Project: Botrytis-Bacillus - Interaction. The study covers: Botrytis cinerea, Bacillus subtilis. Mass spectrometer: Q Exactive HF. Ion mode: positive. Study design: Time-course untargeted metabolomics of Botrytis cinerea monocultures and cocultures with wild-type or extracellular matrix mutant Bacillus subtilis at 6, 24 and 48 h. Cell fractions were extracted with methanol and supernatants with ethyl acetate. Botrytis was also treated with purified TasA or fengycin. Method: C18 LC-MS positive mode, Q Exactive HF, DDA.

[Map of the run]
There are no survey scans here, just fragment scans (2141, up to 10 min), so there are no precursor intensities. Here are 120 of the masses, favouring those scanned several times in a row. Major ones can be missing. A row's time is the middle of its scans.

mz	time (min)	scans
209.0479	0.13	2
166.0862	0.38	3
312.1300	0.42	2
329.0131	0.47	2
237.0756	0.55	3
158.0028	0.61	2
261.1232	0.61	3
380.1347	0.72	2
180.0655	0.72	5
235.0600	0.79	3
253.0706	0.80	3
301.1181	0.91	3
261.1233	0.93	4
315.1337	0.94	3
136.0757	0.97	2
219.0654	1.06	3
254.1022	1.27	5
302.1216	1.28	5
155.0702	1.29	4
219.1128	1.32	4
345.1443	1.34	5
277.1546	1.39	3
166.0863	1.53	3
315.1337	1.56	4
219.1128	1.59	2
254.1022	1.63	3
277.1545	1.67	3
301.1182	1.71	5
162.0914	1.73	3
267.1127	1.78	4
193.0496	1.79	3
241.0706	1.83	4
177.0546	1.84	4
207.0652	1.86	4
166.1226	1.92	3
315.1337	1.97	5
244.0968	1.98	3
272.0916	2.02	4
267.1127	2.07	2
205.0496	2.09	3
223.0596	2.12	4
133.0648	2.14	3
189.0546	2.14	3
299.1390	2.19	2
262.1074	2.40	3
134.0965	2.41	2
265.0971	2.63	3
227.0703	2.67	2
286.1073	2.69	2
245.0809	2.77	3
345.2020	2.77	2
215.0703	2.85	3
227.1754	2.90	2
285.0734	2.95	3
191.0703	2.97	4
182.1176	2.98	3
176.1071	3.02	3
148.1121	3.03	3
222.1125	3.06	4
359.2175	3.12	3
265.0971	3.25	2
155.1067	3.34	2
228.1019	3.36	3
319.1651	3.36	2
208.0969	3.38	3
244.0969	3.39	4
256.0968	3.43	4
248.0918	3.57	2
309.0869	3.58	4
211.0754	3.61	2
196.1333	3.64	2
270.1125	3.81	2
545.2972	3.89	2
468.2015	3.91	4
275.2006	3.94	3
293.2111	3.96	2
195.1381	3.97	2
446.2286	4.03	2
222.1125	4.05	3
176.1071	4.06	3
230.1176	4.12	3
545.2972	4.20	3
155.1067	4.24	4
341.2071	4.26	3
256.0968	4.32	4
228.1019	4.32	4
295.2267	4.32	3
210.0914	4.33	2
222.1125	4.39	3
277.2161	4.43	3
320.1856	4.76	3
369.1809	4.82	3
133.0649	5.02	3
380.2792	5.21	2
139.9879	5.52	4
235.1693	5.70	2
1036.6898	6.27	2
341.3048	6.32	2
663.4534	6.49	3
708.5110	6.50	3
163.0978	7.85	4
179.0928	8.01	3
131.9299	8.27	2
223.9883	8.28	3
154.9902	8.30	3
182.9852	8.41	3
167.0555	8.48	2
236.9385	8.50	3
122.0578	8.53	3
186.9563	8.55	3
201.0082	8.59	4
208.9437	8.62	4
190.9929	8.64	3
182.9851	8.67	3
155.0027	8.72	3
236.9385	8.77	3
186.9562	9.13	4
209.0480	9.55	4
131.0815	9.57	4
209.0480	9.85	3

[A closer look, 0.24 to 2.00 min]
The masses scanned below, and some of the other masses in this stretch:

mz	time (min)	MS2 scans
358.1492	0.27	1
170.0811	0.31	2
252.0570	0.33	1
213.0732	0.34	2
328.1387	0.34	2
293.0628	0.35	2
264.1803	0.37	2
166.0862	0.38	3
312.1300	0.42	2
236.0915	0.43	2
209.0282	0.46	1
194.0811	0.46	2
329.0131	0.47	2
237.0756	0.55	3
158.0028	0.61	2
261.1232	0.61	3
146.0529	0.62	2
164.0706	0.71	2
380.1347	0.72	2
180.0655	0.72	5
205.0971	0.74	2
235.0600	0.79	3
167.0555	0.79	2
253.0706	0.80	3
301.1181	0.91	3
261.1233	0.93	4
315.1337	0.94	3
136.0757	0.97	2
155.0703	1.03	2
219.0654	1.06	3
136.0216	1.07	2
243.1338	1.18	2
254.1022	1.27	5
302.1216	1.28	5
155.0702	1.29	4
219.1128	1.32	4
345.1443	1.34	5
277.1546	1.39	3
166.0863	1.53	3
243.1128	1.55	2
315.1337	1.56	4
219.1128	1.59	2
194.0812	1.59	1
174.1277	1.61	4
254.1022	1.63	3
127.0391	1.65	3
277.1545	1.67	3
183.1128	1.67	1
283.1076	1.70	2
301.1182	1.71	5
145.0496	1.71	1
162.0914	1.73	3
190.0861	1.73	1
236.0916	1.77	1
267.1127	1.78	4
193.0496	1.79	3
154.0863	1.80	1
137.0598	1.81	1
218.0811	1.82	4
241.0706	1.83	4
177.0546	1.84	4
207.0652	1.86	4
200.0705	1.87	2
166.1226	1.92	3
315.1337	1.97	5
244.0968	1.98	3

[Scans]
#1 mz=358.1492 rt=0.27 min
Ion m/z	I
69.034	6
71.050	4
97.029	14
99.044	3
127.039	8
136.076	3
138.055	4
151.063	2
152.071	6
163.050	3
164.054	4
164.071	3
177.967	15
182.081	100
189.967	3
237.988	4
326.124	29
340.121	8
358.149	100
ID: Tentative formulas, best first: C16H24NO8+ 0.68. Under C16H24NO8+: assigned product ions: 326.124 C15H20NO7+, 182.081 C9H12NO3+, 152.071 C8H10NO2+, 127.039 C6H7O3+, 97.029 C5H5O2+, 69.034 C4H5O+. Precursor loses CH4O to 326.124.

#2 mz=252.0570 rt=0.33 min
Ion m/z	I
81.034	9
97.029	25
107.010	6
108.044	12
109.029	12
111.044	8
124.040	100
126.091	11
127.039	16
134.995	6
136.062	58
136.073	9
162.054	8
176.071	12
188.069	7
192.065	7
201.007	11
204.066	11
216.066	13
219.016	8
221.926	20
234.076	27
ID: Unknown.

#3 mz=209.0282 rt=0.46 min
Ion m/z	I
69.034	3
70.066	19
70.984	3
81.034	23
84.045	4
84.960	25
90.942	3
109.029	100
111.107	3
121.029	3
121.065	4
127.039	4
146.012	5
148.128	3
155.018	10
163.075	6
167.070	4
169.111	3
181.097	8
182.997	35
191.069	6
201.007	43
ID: Fragments with one fitting formula: 109.029 C6H5O2+, 81.034 C5H5O+.

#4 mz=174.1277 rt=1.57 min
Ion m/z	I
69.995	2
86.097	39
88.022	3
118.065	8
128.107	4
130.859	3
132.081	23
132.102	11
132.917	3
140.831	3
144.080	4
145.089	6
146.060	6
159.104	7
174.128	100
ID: Ion formula C12H16N+; adduct and structure open. Confidence 1.00.
Peaks: m/z 86.097 C5H12N+ (C7H4 lost); m/z 118.065 C8H8N+ (C4H8 lost); m/z 132.081 C9H10N+ (C3H6 lost); m/z 145.089 C10H11N+•; m/z 159.104 C11H13N+•; m/z 174.128 C12H16N+ (precursor)
Structure candidates for C12H15N [M+H]+, most likely first: 2,2,4-Trimethyl-1,2-dihydroquinoline, CC1=CC(C)(C)Nc2ccccc21 (0.35); none of these (0.65)

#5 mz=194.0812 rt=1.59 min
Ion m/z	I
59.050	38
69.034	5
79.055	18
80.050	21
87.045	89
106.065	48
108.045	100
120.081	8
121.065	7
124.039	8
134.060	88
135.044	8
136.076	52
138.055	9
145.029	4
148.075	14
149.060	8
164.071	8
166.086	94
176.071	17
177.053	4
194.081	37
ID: Ion formula C10H12NO3+; adduct and structure open. Confidence 0.99.
Peaks: m/z 59.050 C3H7O+; m/z 69.034 C4H5O+; m/z 79.055 C6H7+; m/z 80.050 C5H6N+; m/z 87.045 C4H7O2+; m/z 106.065 C7H8N+ (C3H4O3 lost); m/z 108.045 C6H6NO+ (C4H6O2 lost); m/z 120.081 C8H10N+ (C2H2O3 lost); m/z 121.065 C8H9O+ (C2H3NO2 lost); m/z 124.039 C6H6NO2+ (C4H6O lost); m/z 134.060 C8H8NO+ (C2H4O2 lost); m/z 135.044 C8H7O2+ (C2H5NO lost); m/z 136.076 C8H10NO+ (C2H2O2 lost); m/z 138.055 C7H8NO2+ (C3H4O lost); m/z 145.029 C9H5O2+; m/z 148.075 C9H10NO+ (CH2O2 lost); m/z 149.060 C9H9O2+ (CH3NO lost); m/z 164.071 C9H10NO2+ (CH2O lost); m/z 166.086 C9H12NO2+ (CO lost); m/z 176.071 C10H10NO2+ (H2O lost); m/z 194.081 C10H12NO3+ (precursor)

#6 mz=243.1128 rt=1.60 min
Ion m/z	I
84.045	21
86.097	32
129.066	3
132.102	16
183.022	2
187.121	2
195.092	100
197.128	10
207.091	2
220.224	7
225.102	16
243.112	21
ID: C14H15N2O2+; most likely C14H14N2O2 as [M+H]+. No structure assigned. Confidence 0.98.
Peaks: m/z 84.045 C4H6NO+; m/z 195.092 C13H11N2+ (CH4O2 lost); m/z 225.102 C14H13N2O+ (H2O lost); m/z 243.112 C14H15N2O2+ (precursor)
Structure candidates for C14H14N2O2 [M+H]+, most likely first: Fusarindole C, OCCC(O)c1nccc2c1[nH]c1ccccc12 (0.48); [3-(hydroxymethyl)-9-methylpyrido[3,4-b]indol-4-yl]methanol, Cn1c2ccccc2c2c(CO)c(CO)ncc21 (0.03); none of these (0.49)

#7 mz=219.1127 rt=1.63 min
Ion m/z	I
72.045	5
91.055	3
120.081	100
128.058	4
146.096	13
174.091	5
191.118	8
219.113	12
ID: Ion formula C12H15N2O2+; adduct and structure open. Confidence 1.00. Class: Carboxylic acids and derivatives.
Peaks: m/z 72.045 C3H6NO+; m/z 120.081 C8H10N+ (C4H5NO2 lost); m/z 146.096 C10H12N+ (C2H3NO2 lost); m/z 174.091 C11H12NO+ (CH3NO lost); m/z 191.118 C11H15N2O+ (CO lost); m/z 219.113 C12H15N2O2+ (precursor)
Structure candidates for C12H14N2O2 [M+H]+, most likely first: Cyclo(L-Phe-Ala), CC1NC(=O)C(Cc2ccccc2)NC1=O (0.46); none of these (0.54)

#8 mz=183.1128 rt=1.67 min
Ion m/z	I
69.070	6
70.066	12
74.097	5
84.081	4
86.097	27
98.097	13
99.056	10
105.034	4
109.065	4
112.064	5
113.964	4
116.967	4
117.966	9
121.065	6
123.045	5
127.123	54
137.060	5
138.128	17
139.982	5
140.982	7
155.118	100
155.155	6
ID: Ion formula C9H15N2O2+; adduct and structure open. Confidence 0.97.
Peaks: m/z 69.070 C5H9+; m/z 70.066 C4H8N+; m/z 74.097 C4H12N+; m/z 84.081 C5H10N+ (C4H5NO2 lost); m/z 86.097 C5H12N+ (C4H3NO2 lost); m/z 98.097 C6H12N+ (C3H3NO2 lost); m/z 99.056 C4H7N2O+ (C5H8O lost); m/z 109.065 C7H9O+ (C2H6N2O lost); m/z 121.065 C8H9O+ (CH6N2O lost); m/z 123.045 C7H7O2+ (C2H8N2 lost); m/z 127.123 C7H15N2+ (C2O2 lost); m/z 137.060 C8H9O2+ (CH6N2 lost); m/z 155.118 C8H15N2O+ (CO lost)
Structure candidates for C9H14N2O2 [M+H]+, most likely first: Cyclo(dehydroala-Leu), C=C1NC(=O)C(CC(C)C)NC1=O (0.22); Cyclo-(dehydroAla-Ile), C=C1NC(=O)C(C(C)CC)NC1=O (0.04); none of these (0.74)

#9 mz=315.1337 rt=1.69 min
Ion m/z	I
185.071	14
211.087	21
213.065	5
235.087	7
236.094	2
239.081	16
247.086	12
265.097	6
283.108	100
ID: C17H19N2O4+; most likely C17H18N2O4 as [M+H]+. No structure assigned. Confidence 0.99. Class: Harmala alkaloids.
Peaks: m/z 185.071 C11H9N2O+; m/z 211.087 C13H11N2O+; m/z 213.065 C12H9N2O2+; m/z 235.087 C15H11N2O+; m/z 239.081 C14H11N2O2+ (C3H8O2 lost); m/z 247.086 C16H11N2O+; m/z 283.108 C16H15N2O3+ (CH4O lost)
Structure candidates for C17H18N2O4 [M+H]+, most likely first: COC(CC(=O)c1nccc2c1[nH]c1ccccc12)C(O)CO (in silico) (0.18); none of these (0.82)

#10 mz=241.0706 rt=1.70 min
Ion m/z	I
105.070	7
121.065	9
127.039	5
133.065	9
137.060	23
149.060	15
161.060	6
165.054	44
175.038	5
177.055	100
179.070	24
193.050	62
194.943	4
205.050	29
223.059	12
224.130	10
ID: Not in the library, but it fragments like Asperochrin F (CC1OC(=O)c2c(ccc(O)c2O)C1O) offset by +30.0106 = +CH2O. So [M+H]+ of C11H12O6. Treat the relationship as a lead only.
Peaks: m/z 121.065 C8H9O+; m/z 137.060 C8H9O2+; m/z 149.060 C9H9O2+ (C2H4O4 lost); m/z 165.054 C9H9O3+ (C2H4O3 lost); m/z 177.055 C10H9O3+ (CH2O2 + H2O lost); m/z 193.050 C10H9O4+ (CH4O2 lost); m/z 205.050 C11H9O4+ (2 H2O lost)

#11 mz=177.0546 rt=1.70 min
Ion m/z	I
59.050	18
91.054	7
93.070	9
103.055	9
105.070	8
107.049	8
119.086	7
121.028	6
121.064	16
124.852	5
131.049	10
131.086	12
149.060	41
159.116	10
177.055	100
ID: Ion formula C10H9O3+; adduct and structure open. Confidence 1.00.
Peaks: m/z 91.054 C7H7+ (C3H2O3 lost); m/z 93.070 C7H9+ (C3O3 lost); m/z 103.055 C8H7+ (C2H2O3 lost); m/z 105.070 C8H9+ (C2O3 lost); m/z 107.049 C7H7O+ (C3H2O2 lost); m/z 121.028 C7H5O2+ (C3H4O lost); m/z 121.064 C8H9O+ (C2O2 lost); m/z 131.049 C9H7O+ (CH2O2 lost); m/z 149.060 C9H9O2+ (CO lost); m/z 177.055 C10H9O3+ (precursor)

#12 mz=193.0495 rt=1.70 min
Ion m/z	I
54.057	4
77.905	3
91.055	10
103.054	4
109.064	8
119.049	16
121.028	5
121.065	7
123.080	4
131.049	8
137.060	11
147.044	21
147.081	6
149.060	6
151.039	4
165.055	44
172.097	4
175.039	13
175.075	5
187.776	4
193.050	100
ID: Ion formula C10H9O4+; adduct and structure open. Confidence 1.00.
Peaks: m/z 91.055 C7H7+; m/z 103.054 C8H7+ (C2H2O4 lost); m/z 109.064 C7H9O+ (C3O3 lost); m/z 119.049 C8H7O+ (C2H2O3 lost); m/z 121.028 C7H5O2+ (C3H4O2 lost); m/z 121.065 C8H9O+ (C2O3 lost); m/z 131.049 C9H7O+ (CH2O3 lost); m/z 137.060 C8H9O2+ (C2O2 lost); m/z 147.044 C9H7O2+ (CH2O2 lost); m/z 149.060 C9H9O2+ (CO2 lost); m/z 151.039 C8H7O3+ (C2H2O lost); m/z 165.055 C9H9O3+ (CO lost); m/z 175.039 C10H7O3+ (H2O lost); m/z 193.050 C10H9O4+ (precursor)

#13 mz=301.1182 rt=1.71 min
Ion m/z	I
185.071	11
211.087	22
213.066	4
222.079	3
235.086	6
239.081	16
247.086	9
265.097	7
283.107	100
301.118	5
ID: [M+H]+ of C16H16N2O4; best candidate, uncertain: 3,4,5-trihydroxy-1-(9H-pyrido[3,4-b]indol-1-yl)pentan-1-one, O=C(CC(O)C(O)CO)c1nccc2c1[nH]c1ccccc12. Confidence 0.64. Class: Harmala alkaloids.
Peaks: m/z 185.071 C11H9N2O+; m/z 211.087 C13H11N2O+ (C3H6O3 lost); m/z 213.066 C12H9N2O2+ (C4H8O2 lost); m/z 235.086 C15H11N2O+; m/z 239.081 C14H11N2O2+ (C2H6O2 lost); m/z 247.086 C16H11N2O+ (3 H2O lost); m/z 265.097 C16H13N2O2+ (2 H2O lost); m/z 283.107 C16H15N2O3+ (H2O lost); m/z 301.118 C16H17N2O4+ (precursor)
Structure candidates for C16H16N2O4 [M+H]+, most likely first: 3,4,5-trihydroxy-1-(9H-pyrido[3,4-b]indol-1-yl)pentan-1-one, O=C(CC(O)C(O)CO)c1nccc2c1[nH]c1ccccc12 (0.64); 3,4,5-trihydroxy-2-(9H-pyrido[3,4-b]indol-1-yl)pentanal, O=CC(c1nccc2c1[nH]c1ccccc12)C(O)C(O)CO (0.03); none of these (0.33)

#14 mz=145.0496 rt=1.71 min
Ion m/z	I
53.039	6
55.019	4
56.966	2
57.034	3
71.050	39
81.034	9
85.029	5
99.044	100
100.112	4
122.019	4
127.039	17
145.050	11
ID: Ion formula C6H9O4+; adduct and structure open. May be an in-source fragment. Confidence 1.00.
Peaks: m/z 53.039 C4H5+ (C2H4O4 lost); m/z 55.019 C3H3O+ (C3H6O3 lost); m/z 71.050 C4H7O+ (C2H2O3 lost); m/z 81.034 C5H5O+ (CH2O2 + H2O lost); m/z 85.029 C4H5O2+ (C2H4O2 lost); m/z 99.044 C5H7O2+ (CH2O2 lost); m/z 127.039 C6H7O3+ (H2O lost); m/z 145.050 C6H9O4+ (precursor)

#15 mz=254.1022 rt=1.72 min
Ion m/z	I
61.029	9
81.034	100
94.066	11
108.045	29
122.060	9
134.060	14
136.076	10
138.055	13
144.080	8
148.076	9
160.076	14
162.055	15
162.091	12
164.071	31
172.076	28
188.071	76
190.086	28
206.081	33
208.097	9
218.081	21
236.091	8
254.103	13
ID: C12H16NO5+; most likely C12H15NO5 as [M+H]+. No structure assigned. Confidence 0.71.
Peaks: m/z 61.029 C2H5O2+; m/z 81.034 C5H5O+; m/z 94.066 C6H8N+; m/z 108.045 C6H6NO+; m/z 122.060 C7H8NO+; m/z 134.060 C8H8NO+; m/z 136.076 C8H10NO+; m/z 138.055 C7H8NO2+; m/z 144.080 C10H10N+; m/z 148.076 C9H10NO+; m/z 160.076 C10H10NO+ (C2H6O4 lost); m/z 162.055 C9H8NO2+ (C3H8O3 lost); m/z 162.091 C10H12NO+ (C2H4O4 lost); m/z 164.071 C9H10NO2+ (C3H6O3 lost); m/z 172.076 C11H10NO+; m/z 188.071 C11H10NO2+; m/z 190.086 C11H12NO2+ (CH2O2 + H2O lost); m/z 206.081 C11H12NO3+ (CH4O2 lost); m/z 208.097 C11H14NO3+ (CH2O2 lost); m/z 218.081 C12H12NO3+ (2 H2O lost); m/z 254.103 C12H16NO5+ (precursor)
Structure candidates for C12H15NO5 [M+H]+, most likely first: O=Cc1ccc2n1CC1(CC(O)C(CO)O1)OC2 (0.27); O=Cc1ccc2n1CC1(CC(O)C(O)CO1)OC2 (0.15); O=Cc1ccc2n1CC1(CC2)OC(O)C(CO)O1 (0.05); none of these (0.53)

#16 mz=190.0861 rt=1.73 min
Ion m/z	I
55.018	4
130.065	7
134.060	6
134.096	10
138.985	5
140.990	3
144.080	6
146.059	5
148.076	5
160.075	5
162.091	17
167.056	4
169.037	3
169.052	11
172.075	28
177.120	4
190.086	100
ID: Ion formula C11H12NO2+; adduct and structure open. May be an in-source fragment. Confidence 1.00.
Peaks: m/z 55.018 C3H3O+; m/z 130.065 C9H8N+ (C2H4O2 lost); m/z 134.060 C8H8NO+ (C3H4O lost); m/z 134.096 C9H12N+ (C2O2 lost); m/z 144.080 C10H10N+ (CH2O2 lost); m/z 148.076 C9H10NO+ (C2H2O lost); m/z 162.091 C10H12NO+ (CO lost); m/z 172.075 C11H10NO+ (H2O lost); m/z 190.086 C11H12NO2+ (precursor)

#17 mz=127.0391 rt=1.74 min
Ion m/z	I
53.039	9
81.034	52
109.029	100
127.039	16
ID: Ion formula C6H7O3+; adduct and structure open. May be an in-source fragment. Confidence 1.00.
Peaks: m/z 53.039 C4H5+ (C2H2O3 lost); m/z 81.034 C5H5O+ (CH2O2 lost); m/z 109.029 C6H5O2+ (H2O lost); m/z 127.039 C6H7O3+ (precursor)

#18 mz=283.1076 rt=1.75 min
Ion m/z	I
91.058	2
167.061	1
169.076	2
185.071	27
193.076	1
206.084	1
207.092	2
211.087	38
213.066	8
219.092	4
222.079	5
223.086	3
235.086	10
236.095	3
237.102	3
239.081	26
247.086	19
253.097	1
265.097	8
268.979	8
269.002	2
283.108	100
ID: Comes out with scan 13, and together they fit one molecule, C16H16N2O4, as [M+H]+ there and [M+H-H2O]+ here. So this ion is probably C16H15N2O3+.
Peaks: m/z 169.076 C11H9N2+; m/z 185.071 C11H9N2O+ (C5H6O2 lost); m/z 207.092 C14H11N2+ (C2H4O3 lost); m/z 211.087 C13H11N2O+ (C3H4O2 lost); m/z 213.066 C12H9N2O2+ (C4H6O lost); m/z 219.092 C15H11N2+ (CH2O2 + H2O lost); m/z 222.079 C14H10N2O+•; m/z 223.086 C14H11N2O+ (C2H4O2 lost); m/z 235.086 C15H11N2O+ (CH4O2 lost); m/z 237.102 C15H13N2O+ (CH2O2 lost); m/z 239.081 C14H11N2O2+ (C2H4O lost); m/z 247.086 C16H11N2O+ (2 H2O lost); m/z 265.097 C16H13N2O2+ (H2O lost); m/z 283.108 C16H15N2O3+ (precursor)

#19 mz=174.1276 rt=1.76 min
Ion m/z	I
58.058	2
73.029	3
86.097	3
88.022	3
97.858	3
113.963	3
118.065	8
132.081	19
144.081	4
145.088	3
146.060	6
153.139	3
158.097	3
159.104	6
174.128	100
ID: C12H16N+; most likely C12H15N as [M+H]+. No structure assigned. Confidence 0.95.
Peaks: m/z 86.097 C5H12N+ (C7H4 lost); m/z 118.065 C8H8N+ (C4H8 lost); m/z 132.081 C9H10N+ (C3H6 lost); m/z 144.081 C10H10N+ (C2H6 lost); m/z 145.088 C10H11N+•; m/z 158.097 C11H12N+ (CH4 lost); m/z 159.104 C11H13N+•; m/z 174.128 C12H16N+ (precursor)
Structure candidates for C12H15N [M+H]+, most likely first: 2,2,4-Trimethyl-1,2-dihydroquinoline, CC1=CC(C)(C)Nc2ccccc21 (0.39); 2,4,6-trimethyl-1,2-dihydroquinoline, CC1=CC(C)Nc2ccc(C)cc21 (0.04); 7-methyl-1-prop-1-en-2-yl-2,3-dihydroindole, C=C(C)N1CCc2cccc(C)c21 (0.03); none of these (0.54)

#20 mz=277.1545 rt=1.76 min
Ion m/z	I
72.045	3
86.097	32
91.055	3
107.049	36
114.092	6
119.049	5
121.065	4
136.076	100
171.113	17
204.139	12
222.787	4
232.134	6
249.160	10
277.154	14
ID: Putatively Cyclo(Tyr-Leu) (C15H20N2O3, [M+H]+): N1C(=O)C(CC(C)C)NC(=O)C1Cc1ccc(O)cc1 Stereochemistry is not determined.
Peaks: m/z 72.045 C3H6NO+; m/z 86.097 C5H12N+; m/z 91.055 C7H7+; m/z 107.049 C7H7O+; m/z 114.092 C6H12NO+; m/z 119.049 C8H7O+; m/z 121.065 C8H9O+; m/z 136.076 C8H10NO+; m/z 171.113 C8H15N2O2+; m/z 204.139 C13H18NO+ (C2H3NO2 lost); m/z 232.134 C14H18NO2+ (CH3NO lost); m/z 249.160 C14H21N2O2+ (CO lost); m/z 277.154 C15H21N2O3+ (precursor)

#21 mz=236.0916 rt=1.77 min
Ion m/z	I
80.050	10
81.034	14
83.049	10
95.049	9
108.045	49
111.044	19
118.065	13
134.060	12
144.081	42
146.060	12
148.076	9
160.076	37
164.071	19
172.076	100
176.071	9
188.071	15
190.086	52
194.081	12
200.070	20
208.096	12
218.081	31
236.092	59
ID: Ion formula C12H14NO4+; adduct and structure open. Confidence 0.99.
Peaks: m/z 80.050 C5H6N+; m/z 81.034 C5H5O+; m/z 83.049 C5H7O+; m/z 95.049 C6H7O+; m/z 108.045 C6H6NO+; m/z 111.044 C6H7O2+; m/z 118.065 C8H8N+; m/z 134.060 C8H8NO+; m/z 144.081 C10H10N+ (C2H4O4 lost); m/z 146.060 C9H8NO+ (C3H6O3 lost); m/z 148.076 C9H10NO+ (C3H4O3 lost); m/z 160.076 C10H10NO+ (C2H4O3 lost); m/z 164.071 C9H10NO2+ (C3H4O2 lost); m/z 172.076 C11H10NO+ (CH2O2 + H2O lost); m/z 176.071 C10H10NO2+ (C2H4O2 lost); m/z 188.071 C11H10NO2+ (CH4O2 lost); m/z 190.086 C11H12NO2+ (CH2O2 lost); m/z 194.081 C10H12NO3+ (C2H2O lost); m/z 200.070 C12H10NO2+ (2 H2O lost); m/z 208.096 C11H14NO3+ (CO lost); m/z 218.081 C12H12NO3+ (H2O lost); m/z 236.092 C12H14NO4+ (precursor)

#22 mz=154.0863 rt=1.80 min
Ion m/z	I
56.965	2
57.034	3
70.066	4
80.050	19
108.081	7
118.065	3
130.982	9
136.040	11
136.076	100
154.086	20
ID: C8H12NO2+; most likely C8H11NO2 as [M+H]+. No structure assigned. Confidence 0.82.
Peaks: m/z 80.050 C5H6N+ (C3H6O2 lost); m/z 108.081 C7H10N+ (CH2O2 lost); m/z 136.076 C8H10NO+ (H2O lost); m/z 154.086 C8H12NO2+ (precursor)
Structure candidates for C8H11NO2 [M+H]+, most likely first: 1-[5-(hydroxymethyl)-1H-pyrrol-2-yl]propan-1-one, CCC(=O)c1ccc(CO)[nH]1 (0.07); 4-(1H-pyrrol-2-yl)butanoic acid, O=C(O)CCCc1ccc[nH]1 (0.04); none of these (0.89)

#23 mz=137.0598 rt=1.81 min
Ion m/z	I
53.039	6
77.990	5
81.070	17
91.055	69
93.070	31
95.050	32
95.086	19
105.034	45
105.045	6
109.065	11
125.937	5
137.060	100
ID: Ion formula C8H9O2+; adduct and structure open. Confidence 1.00.
Peaks: m/z 53.039 C4H5+ (C4H4O2 lost); m/z 81.070 C6H9+ (C2O2 lost); m/z 91.055 C7H7+ (CH2O2 lost); m/z 93.070 C7H9+ (CO2 lost); m/z 95.050 C6H7O+ (C2H2O lost); m/z 105.034 C7H5O+ (CH4O lost); m/z 109.065 C7H9O+ (CO lost); m/z 137.060 C8H9O2+ (precursor)

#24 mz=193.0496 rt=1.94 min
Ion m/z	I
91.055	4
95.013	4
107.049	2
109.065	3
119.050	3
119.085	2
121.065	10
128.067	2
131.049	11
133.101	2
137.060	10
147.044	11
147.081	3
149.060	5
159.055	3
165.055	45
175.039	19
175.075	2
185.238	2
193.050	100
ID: Level 3: related to the [M+H-H2O]+ ion of 3,4-Dihydroxymandelic acid, O=C(O)C(O)c1ccc(O)c(O)c1, with +C2H2 (+26.0157 Da). Ion formula C10H9O4+. The scaffold is a hypothesis.
Peaks: m/z 91.055 C7H7+; m/z 107.049 C7H7O+ (C3H2O3 lost); m/z 109.065 C7H9O+ (C3O3 lost); m/z 119.050 C8H7O+ (C2H2O3 lost); m/z 121.065 C8H9O+ (C2O3 lost); m/z 131.049 C9H7O+ (CH2O3 lost); m/z 137.060 C8H9O2+ (C2O2 lost); m/z 147.044 C9H7O2+ (CH2O2 lost); m/z 149.060 C9H9O2+ (CO2 lost); m/z 165.055 C9H9O3+ (CO lost); m/z 175.039 C10H7O3+ (H2O lost); m/z 193.050 C10H9O4+ (precursor)

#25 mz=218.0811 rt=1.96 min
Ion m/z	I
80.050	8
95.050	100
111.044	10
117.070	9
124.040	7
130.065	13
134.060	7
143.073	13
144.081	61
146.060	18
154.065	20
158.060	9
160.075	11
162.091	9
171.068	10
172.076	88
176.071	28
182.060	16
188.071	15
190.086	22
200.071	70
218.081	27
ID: Ion formula C12H12NO3+; adduct and structure open. Confidence 0.99.
Peaks: m/z 80.050 C5H6N+; m/z 95.050 C6H7O+; m/z 111.044 C6H7O2+; m/z 117.070 C9H9+; m/z 124.040 C6H6NO2+ (C6H6O lost); m/z 130.065 C9H8N+ (C3H4O3 lost); m/z 134.060 C8H8NO+ (C4H4O2 lost); m/z 143.073 C10H9N+•; m/z 144.081 C10H10N+ (C2H2O3 lost); m/z 146.060 C9H8NO+ (C3H4O2 lost); m/z 154.065 C11H8N+ (CH2O2 + H2O lost); m/z 158.060 C10H8NO+ (C2H4O2 lost); m/z 160.075 C10H10NO+ (C2H2O2 lost); m/z 162.091 C10H12NO+ (C2O2 lost); m/z 172.076 C11H10NO+ (CH2O2 lost); m/z 176.071 C10H10NO2+ (C2H2O lost); m/z 182.060 C12H8NO+ (2 H2O lost); m/z 188.071 C11H10NO2+ (CH2O lost); m/z 190.086 C11H12NO2+ (CO lost); m/z 200.071 C12H10NO2+ (H2O lost); m/z 218.081 C12H12NO3+ (precursor)

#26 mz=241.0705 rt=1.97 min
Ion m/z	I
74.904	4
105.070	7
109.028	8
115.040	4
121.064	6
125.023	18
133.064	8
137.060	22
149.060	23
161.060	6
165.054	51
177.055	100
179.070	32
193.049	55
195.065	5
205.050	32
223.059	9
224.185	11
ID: C11H13O6+; most likely C11H12O6 as [M+H]+. No structure assigned. Confidence 0.95.
Peaks: m/z 105.070 C8H9+; m/z 109.028 C6H5O2+; m/z 115.040 C5H7O3+; m/z 121.064 C8H9O+; m/z 125.023 C6H5O3+; m/z 133.064 C9H9O+; m/z 137.060 C8H9O2+; m/z 149.060 C9H9O2+ (C2H4O4 lost); m/z 161.060 C10H9O2+ (CH4O4 lost); m/z 165.054 C9H9O3+ (C2H4O3 lost); m/z 177.055 C10H9O3+ (CH2O2 + H2O lost); m/z 179.070 C10H11O3+ (CH2O3 lost); m/z 193.049 C10H9O4+ (CH4O2 lost); m/z 195.065 C10H11O4+ (CH2O2 lost); m/z 205.050 C11H9O4+ (2 H2O lost)

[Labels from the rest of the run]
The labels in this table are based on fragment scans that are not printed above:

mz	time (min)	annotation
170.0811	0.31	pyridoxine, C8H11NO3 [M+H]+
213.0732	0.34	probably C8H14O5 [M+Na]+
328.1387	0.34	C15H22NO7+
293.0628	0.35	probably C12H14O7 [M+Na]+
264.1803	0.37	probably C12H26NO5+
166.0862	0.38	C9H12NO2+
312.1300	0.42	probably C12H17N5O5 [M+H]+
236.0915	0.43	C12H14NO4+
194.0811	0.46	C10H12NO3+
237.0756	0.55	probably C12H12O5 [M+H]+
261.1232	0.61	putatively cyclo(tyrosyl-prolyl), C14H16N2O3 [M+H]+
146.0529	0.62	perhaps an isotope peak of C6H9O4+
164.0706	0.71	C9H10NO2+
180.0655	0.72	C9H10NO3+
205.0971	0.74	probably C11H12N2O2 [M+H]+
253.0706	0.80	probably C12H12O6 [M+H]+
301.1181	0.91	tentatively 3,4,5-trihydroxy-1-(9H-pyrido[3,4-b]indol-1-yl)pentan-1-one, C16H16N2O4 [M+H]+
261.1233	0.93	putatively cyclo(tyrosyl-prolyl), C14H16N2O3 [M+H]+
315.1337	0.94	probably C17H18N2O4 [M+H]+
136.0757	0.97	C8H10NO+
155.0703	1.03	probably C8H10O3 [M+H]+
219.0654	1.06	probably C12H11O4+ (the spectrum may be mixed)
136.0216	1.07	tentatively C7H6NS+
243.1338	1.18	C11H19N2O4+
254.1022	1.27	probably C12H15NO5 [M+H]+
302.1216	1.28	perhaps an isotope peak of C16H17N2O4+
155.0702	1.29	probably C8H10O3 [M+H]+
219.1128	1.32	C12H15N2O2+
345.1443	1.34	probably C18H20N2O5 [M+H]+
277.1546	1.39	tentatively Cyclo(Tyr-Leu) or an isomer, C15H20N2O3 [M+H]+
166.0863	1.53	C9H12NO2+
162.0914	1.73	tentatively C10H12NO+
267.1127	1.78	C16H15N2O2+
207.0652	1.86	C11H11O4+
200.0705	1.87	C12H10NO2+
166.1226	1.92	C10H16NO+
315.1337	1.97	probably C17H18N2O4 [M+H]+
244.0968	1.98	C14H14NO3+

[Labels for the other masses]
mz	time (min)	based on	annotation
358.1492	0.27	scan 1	no label
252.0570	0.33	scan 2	no label
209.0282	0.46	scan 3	no label
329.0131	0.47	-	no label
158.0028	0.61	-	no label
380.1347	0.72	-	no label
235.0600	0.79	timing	probably [M+H-H2O]+ of the molecule that gives 253.0706 (C12H12O6)
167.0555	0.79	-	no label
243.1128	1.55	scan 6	probably C14H14N2O2 [M+H]+
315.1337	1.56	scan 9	probably C17H18N2O4 [M+H]+
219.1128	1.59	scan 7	C12H15N2O2+
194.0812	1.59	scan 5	C10H12NO3+
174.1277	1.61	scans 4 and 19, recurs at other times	probably C12H15N [M+H]+ (perhaps background, or a peak's tail)
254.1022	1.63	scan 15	probably C12H15NO5 [M+H]+
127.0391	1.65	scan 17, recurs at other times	C6H7O3+ (perhaps background, or a peak's tail)
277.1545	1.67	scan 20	putatively Cyclo(Tyr-Leu) or an isomer, C15H20N2O3 [M+H]+
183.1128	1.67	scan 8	C9H15N2O2+
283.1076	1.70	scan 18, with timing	probably [M+H-H2O]+ of the molecule that gives 301.1182 (C16H16N2O4)
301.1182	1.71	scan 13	tentatively 3,4,5-trihydroxy-1-(9H-pyrido[3,4-b]indol-1-yl)pentan-1-one, C16H16N2O4 [M+H]+
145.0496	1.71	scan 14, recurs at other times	C6H9O4+ (perhaps background, or a peak's tail)
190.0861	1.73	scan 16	C11H12NO2+
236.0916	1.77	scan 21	C12H14NO4+
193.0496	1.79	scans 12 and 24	C10H9O4+
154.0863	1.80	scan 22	probably C8H11NO2 [M+H]+
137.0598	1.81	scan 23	C8H9O2+
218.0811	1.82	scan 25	C12H12NO3+
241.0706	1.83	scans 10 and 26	probably C11H12O6 [M+H]+
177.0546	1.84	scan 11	C10H9O3+

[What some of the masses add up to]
- At 0.80 min, 2 masses probably come from one molecule, C12H12O6: 253.0706 [M+H]+ and 235.0600 [M+H-H2O]+.
- At 1.71 min, 2 masses probably come from one molecule, tentatively 3,4,5-trihydroxy-1-(9H-pyrido[3,4-b]indol-1-yl)pentan-1-one (C16H16N2O4): 301.1182 [M+H]+ and 283.1076 [M+H-H2O]+.